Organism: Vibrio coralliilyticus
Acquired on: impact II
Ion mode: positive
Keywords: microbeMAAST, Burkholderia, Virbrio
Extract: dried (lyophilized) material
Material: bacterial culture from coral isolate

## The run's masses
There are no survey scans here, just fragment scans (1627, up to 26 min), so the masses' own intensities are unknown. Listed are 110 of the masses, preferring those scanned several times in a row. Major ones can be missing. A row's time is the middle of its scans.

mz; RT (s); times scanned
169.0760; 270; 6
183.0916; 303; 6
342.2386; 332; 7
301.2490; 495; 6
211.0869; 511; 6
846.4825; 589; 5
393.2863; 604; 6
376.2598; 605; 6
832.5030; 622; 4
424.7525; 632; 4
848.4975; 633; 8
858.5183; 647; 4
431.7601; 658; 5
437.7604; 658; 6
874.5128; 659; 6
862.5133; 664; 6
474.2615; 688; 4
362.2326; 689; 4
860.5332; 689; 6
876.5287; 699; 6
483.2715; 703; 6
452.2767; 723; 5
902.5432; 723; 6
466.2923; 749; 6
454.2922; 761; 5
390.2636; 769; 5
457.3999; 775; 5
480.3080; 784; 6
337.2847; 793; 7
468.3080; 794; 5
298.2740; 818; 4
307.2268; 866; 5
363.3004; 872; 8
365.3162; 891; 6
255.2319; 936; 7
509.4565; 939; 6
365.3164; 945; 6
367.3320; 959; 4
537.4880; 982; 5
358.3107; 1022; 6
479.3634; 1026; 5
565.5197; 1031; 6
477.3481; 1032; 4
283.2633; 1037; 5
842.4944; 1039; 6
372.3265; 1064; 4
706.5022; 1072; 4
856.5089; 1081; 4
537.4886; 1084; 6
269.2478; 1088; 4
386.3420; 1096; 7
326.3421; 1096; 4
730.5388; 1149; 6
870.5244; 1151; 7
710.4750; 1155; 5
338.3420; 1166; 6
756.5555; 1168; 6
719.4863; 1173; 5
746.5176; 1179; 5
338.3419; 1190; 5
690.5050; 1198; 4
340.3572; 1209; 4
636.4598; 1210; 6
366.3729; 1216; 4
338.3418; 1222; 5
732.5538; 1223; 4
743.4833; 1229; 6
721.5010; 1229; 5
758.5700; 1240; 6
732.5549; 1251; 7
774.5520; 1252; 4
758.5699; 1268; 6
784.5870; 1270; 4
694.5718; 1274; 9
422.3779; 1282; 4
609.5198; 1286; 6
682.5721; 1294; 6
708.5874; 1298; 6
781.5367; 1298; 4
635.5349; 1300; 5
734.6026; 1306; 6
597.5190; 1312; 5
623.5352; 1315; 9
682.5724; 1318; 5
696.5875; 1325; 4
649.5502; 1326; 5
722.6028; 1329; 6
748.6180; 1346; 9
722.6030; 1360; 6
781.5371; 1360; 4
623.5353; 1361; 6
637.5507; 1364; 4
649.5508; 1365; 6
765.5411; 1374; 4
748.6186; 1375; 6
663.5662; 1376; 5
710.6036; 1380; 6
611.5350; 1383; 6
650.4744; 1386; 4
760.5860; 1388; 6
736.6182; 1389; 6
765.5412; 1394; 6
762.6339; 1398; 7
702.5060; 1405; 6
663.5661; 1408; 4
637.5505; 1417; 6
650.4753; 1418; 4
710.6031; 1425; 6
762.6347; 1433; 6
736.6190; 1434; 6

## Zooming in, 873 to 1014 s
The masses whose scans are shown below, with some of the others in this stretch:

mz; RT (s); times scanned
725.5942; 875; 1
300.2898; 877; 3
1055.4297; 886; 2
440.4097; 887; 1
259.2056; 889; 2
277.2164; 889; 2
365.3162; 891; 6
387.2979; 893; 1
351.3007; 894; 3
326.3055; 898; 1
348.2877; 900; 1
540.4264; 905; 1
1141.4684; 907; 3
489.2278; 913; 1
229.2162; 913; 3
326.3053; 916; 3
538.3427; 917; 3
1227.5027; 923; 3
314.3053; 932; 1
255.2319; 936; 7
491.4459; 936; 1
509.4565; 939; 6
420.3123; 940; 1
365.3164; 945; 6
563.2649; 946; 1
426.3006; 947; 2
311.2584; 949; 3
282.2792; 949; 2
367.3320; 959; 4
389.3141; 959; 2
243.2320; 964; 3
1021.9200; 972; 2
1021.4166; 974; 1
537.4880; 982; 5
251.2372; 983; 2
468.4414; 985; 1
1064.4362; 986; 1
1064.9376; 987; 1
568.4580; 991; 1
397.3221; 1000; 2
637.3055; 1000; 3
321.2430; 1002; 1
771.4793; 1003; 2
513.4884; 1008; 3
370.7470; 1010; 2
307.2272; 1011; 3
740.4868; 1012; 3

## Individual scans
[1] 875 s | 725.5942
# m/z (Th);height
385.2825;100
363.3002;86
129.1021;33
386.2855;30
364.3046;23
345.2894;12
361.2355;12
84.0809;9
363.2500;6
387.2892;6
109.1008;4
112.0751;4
Possibly a dimer of the ion at 363.3002. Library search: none. Formula: undetermined. By mass alone: 129.1021 C6H13N2O+, 84.0809 C5H10N+.

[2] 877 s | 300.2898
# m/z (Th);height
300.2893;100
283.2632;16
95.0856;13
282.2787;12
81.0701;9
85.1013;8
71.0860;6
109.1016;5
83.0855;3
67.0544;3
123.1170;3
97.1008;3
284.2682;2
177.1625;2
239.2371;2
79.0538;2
[M+H]+ of C18H37NO2; probably Palmitoylethanolamide, CCCCCCCCCCCCCCCC(=O)NCCO or a near isomer. (p = 0.75). Class: Organonitrogen compounds.
Assigned peaks: 67.0544 C5H7+ | 71.0860 C5H11+ | 79.0538 C6H7+ | 81.0701 C6H9+ | 83.0855 C6H11+ | 85.1013 C6H13+ | 95.0856 C7H11+ | 97.1008 C7H13+ | 109.1016 C8H13+ | 123.1170 C9H15+ | 239.2371 C16H31O+ | 282.2787 C18H36NO+ | 283.2632 C18H35O2+ | 300.2893 precursor

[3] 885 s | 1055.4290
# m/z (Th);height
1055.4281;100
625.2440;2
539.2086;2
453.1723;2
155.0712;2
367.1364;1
Tentative composition C48H72NaO24+. (p = 0.64).
Assigned peaks: 155.0712 C8H11O3+ | 367.1364 C16H24NaO8+ | 453.1723 C20H30NaO10+ | 1055.4281 precursor

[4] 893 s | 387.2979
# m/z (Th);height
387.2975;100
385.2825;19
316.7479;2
Ion formula C22H40N2NaO2+; adduct and structure open. This ion alone may not settle the call.

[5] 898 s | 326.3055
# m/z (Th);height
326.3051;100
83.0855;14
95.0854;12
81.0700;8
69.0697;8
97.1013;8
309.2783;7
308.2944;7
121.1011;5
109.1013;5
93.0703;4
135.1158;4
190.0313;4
A weak lead: NAE 18:1, C20H39NO2, [M+H]+. (p = 0.51).
Assigned peaks: 69.0697 C5H9+ | 81.0700 C6H9+ | 83.0855 C6H11+ | 93.0703 C7H9+ | 95.0854 C7H11+ | 97.1013 C7H13+ | 109.1013 C8H13+ | 121.1011 C9H13+ | 308.2944 C20H38NO+ | 309.2783 C20H37O2+ | 326.3051 precursor

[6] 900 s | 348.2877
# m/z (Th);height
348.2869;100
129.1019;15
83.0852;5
Elutes with scan 5, and together they fit one molecule, C20H39NO2, as [M+H]+ there and [M+Na]+ here. That would make the ion C20H39NNaO2+.

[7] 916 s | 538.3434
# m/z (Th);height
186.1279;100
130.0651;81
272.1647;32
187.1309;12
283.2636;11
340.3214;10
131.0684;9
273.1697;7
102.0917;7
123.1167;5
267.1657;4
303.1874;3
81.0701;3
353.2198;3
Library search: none. Formula: undetermined. By mass alone: 130.0651 C9H8N+, 102.0917 C5H12NO+. Possible markers: 130.0651 (indole methylene).

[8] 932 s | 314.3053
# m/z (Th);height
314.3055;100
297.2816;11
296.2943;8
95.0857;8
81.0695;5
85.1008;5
Ion formula C19H40NO2+; adduct and structure open. (p = 1.00). Class: Organonitrogen compounds.
Assigned peaks: 81.0695 C6H9+ | 85.1008 C6H13+ | 95.0857 C7H11+ | 296.2943 C19H38NO+ | 314.3055 precursor

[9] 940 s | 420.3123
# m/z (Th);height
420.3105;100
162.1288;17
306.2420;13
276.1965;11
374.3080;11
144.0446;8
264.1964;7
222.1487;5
Ion formula C25H42NO4+; adduct and structure open. (p = 0.97).
Assigned peaks: 144.0446 C9H6NO+ | 222.1487 C13H20NO2+ | 264.1964 C16H26NO2+ | 276.1965 C17H26NO2+ | 306.2420 C19H32NO2+ | 420.3105 precursor

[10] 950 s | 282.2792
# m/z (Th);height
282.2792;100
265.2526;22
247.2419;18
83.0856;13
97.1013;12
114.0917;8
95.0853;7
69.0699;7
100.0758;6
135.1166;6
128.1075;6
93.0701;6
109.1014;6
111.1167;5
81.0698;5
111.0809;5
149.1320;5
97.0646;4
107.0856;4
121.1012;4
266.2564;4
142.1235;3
A weak lead: FA 18:1 amide, C18H35NO, [M+H]+. (p = 0.51).
Assigned peaks: 69.0699 C5H9+ | 81.0698 C6H9+ | 83.0856 C6H11+ | 93.0701 C7H9+ | 95.0853 C7H11+ | 97.0646 C6H9O+ | 97.1013 C7H13+ | 100.0758 C5H10NO+ | 107.0856 C8H11+ | 109.1014 C8H13+ | 111.0809 C7H11O+ | 111.1167 C8H15+ | 114.0917 C6H12NO+ | 121.1012 C9H13+ | 128.1075 C7H14NO+ | 135.1166 C10H15+ | 142.1235 C8H16NO+ | 149.1320 C11H17+ | 247.2419 C18H31+ | 265.2526 C18H33O+ | 282.2792 precursor

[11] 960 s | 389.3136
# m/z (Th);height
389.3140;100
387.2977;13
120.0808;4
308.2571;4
Ion formula C22H42N2NaO2+; adduct and structure open. This ion alone may not settle the call.

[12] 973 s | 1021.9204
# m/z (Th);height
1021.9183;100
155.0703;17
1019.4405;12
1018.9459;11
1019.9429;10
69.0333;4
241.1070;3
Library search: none. Formula: undetermined. By mass alone: 155.0703 C8H11O3+, 69.0333 C4H5O+.

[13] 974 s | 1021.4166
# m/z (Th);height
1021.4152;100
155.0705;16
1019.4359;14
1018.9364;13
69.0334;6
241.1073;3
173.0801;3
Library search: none. Formula: undetermined. By mass alone: 155.0705 C8H11O3+, 69.0334 C4H5O+.

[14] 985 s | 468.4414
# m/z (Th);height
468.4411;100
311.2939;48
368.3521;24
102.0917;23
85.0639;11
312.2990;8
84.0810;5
[M+H]+ of C29H57NO3; a weak lead is CCCCCCCCCCCCCCCCCC(=O)OCCN1C(C)(C)CC(O)CC1(C)C or something close to it. (p = 0.69). Class: Fatty Acyls.
Assigned peaks: 84.0810 C5H10N+ | 85.0639 C5H9O+ | 102.0917 C5H12NO+ | 311.2939 C20H39O2+ | 368.3521 C23H46NO2+ | 468.4411 precursor

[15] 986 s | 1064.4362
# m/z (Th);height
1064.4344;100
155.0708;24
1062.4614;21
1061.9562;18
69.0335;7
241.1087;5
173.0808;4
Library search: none. Formula: undetermined. By mass alone: 155.0708 C8H11O3+, 69.0335 C4H5O+.

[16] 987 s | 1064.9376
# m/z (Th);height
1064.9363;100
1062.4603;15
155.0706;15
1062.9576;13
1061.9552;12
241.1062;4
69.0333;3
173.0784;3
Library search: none. Formula: undetermined. By mass alone: 155.0706 C8H11O3+, 69.0333 C4H5O+.

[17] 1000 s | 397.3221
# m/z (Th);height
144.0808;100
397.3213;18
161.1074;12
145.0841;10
Ion C26H41N2O+, likely [M+H]+ of C26H40N2O; structure open. (p = 0.93). Class: Indoles and derivatives.
Assigned peaks: 144.0808 C10H10N+ | 161.1074 C10H13N2+ | 397.3213 precursor

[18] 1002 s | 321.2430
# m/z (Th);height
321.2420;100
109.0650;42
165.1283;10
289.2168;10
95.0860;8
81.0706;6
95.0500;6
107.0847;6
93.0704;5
Ion C20H33O3+, likely [M+H]+ of C20H32O3; structure open. (p = 0.82).
Assigned peaks: 81.0706 C6H9+ | 93.0704 C7H9+ | 95.0500 C6H7O+ | 95.0860 C7H11+ | 107.0847 C8H11+ | 109.0650 C7H9O+ | 165.1283 C11H17O+ | 289.2168 C19H29O2+ | 321.2420 precursor

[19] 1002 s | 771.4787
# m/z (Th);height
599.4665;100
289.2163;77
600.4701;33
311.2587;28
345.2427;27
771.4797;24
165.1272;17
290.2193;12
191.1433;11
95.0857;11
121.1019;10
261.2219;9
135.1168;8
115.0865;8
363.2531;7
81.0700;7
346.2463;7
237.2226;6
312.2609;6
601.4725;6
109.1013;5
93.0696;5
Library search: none. Formula: undetermined. By mass alone: 135.1168 C10H15+, 115.0865 C5H11N2O+, 109.1013 C8H13+, 95.0857 C7H11+, 93.0696 C7H9+, 81.0700 C6H9+.

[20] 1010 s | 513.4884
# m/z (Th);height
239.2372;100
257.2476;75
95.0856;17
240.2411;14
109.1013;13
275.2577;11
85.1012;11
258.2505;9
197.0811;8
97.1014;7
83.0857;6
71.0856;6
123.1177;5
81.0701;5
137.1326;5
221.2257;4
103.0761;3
Ion formula C32H65O4+; adduct and structure open. (p = 1.00). Class: Fatty Acyls.
Assigned peaks: 71.0856 C5H11+ | 81.0701 C6H9+ | 83.0857 C6H11+ | 85.1012 C6H13+ | 95.0856 C7H11+ | 97.1014 C7H13+ | 109.1013 C8H13+ | 123.1177 C9H15+ | 137.1326 C10H17+ | 221.2257 C16H29+ | 239.2372 C16H31O+ | 257.2476 C16H33O2+ | 275.2577 C16H35O3+

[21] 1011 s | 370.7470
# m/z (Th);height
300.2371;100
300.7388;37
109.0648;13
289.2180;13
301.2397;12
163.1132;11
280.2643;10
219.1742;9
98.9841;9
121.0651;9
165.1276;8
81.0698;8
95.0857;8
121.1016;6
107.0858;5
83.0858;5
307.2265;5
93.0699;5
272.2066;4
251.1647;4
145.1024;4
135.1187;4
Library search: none. Formula: undetermined. By mass alone: 165.1276 C11H17O+, 121.1016 C9H13+, 121.0651 C8H9O+, 109.0648 C7H9O+, 107.0858 C8H11+, 95.0857 C7H11+, 83.0858 C6H11+, 81.0698 C6H9+.

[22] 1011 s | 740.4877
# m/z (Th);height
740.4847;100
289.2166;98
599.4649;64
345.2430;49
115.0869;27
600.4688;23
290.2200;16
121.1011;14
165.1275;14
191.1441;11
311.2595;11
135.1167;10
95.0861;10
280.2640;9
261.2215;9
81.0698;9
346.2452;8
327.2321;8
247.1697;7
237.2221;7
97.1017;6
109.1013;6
Tentative composition C40H71NO9P+. (p = 0.61).
Assigned peaks: 81.0698 C6H9+ | 95.0861 C7H11+ | 97.1017 C7H13+ | 109.1013 C8H13+ | 121.1011 C9H13+ | 135.1167 C10H15+ | 165.1275 C11H17O+ | 191.1441 C13H19O+ | 237.2221 C16H29O+ | 247.1697 C16H23O2+ | 261.2215 C18H29O+ | 280.2640 C18H34NO+ | 289.2166 C19H29O2+ | 311.2595 C19H35O3+ | 327.2321 C22H31O2+ | 345.2430 C22H33O3+ | 740.4847 precursor

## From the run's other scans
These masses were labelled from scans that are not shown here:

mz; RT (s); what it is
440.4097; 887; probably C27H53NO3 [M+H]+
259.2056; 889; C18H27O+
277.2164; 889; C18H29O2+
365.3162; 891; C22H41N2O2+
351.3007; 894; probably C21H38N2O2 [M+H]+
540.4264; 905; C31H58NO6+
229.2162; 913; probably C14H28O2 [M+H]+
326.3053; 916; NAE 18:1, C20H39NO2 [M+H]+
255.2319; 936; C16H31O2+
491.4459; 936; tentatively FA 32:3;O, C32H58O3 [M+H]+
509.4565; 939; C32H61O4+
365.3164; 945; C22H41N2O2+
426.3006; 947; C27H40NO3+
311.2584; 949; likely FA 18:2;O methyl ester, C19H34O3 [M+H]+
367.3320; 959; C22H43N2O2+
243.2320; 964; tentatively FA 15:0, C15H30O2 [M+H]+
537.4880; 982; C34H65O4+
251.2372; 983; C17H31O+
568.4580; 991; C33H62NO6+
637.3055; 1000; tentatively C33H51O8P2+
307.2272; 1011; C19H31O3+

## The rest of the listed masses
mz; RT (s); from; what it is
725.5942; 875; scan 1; unlabelled
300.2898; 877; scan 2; likely Palmitoylethanolamide or an isomer, C18H37NO2 [M+H]+
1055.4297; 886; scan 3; tentatively C48H72NaO24+
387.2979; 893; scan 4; probably C22H40N2NaO2+
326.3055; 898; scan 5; tentatively NAE 18:1, C20H39NO2 [M+H]+
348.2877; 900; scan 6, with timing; probably [M+Na]+ of the molecule that gives 326.3055 (tentatively NAE 18:1)
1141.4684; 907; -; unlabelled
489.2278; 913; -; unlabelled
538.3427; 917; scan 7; unlabelled
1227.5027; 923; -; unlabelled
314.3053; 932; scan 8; C19H40NO2+
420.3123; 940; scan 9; C25H42NO4+
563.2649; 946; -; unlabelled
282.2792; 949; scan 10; tentatively FA 18:1 amide, C18H35NO [M+H]+, usually a lab contaminant
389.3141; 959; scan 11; probably C22H42N2NaO2+
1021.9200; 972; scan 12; unlabelled
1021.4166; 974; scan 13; unlabelled
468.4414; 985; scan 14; tentatively CCCCCCCCCCCCCCCCCC(=O)OCCN1C(C)(C)CC(O)CC1(C)C or an isomer, C29H57NO3 [M+H]+, usually a lab contaminant
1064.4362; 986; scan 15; unlabelled
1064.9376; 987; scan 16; unlabelled
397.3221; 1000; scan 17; probably C26H40N2O [M+H]+
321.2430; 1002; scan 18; probably C20H32O3 [M+H]+
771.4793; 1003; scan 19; unlabelled
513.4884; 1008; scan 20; C32H65O4+
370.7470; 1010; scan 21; unlabelled
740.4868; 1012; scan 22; tentatively C40H71NO9P+

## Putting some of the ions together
- At 898 s, 2 masses probably come from one molecule, tentatively NAE 18:1 (C20H39NO2): 326.3055 [M+H]+ and 348.2877 [M+Na]+.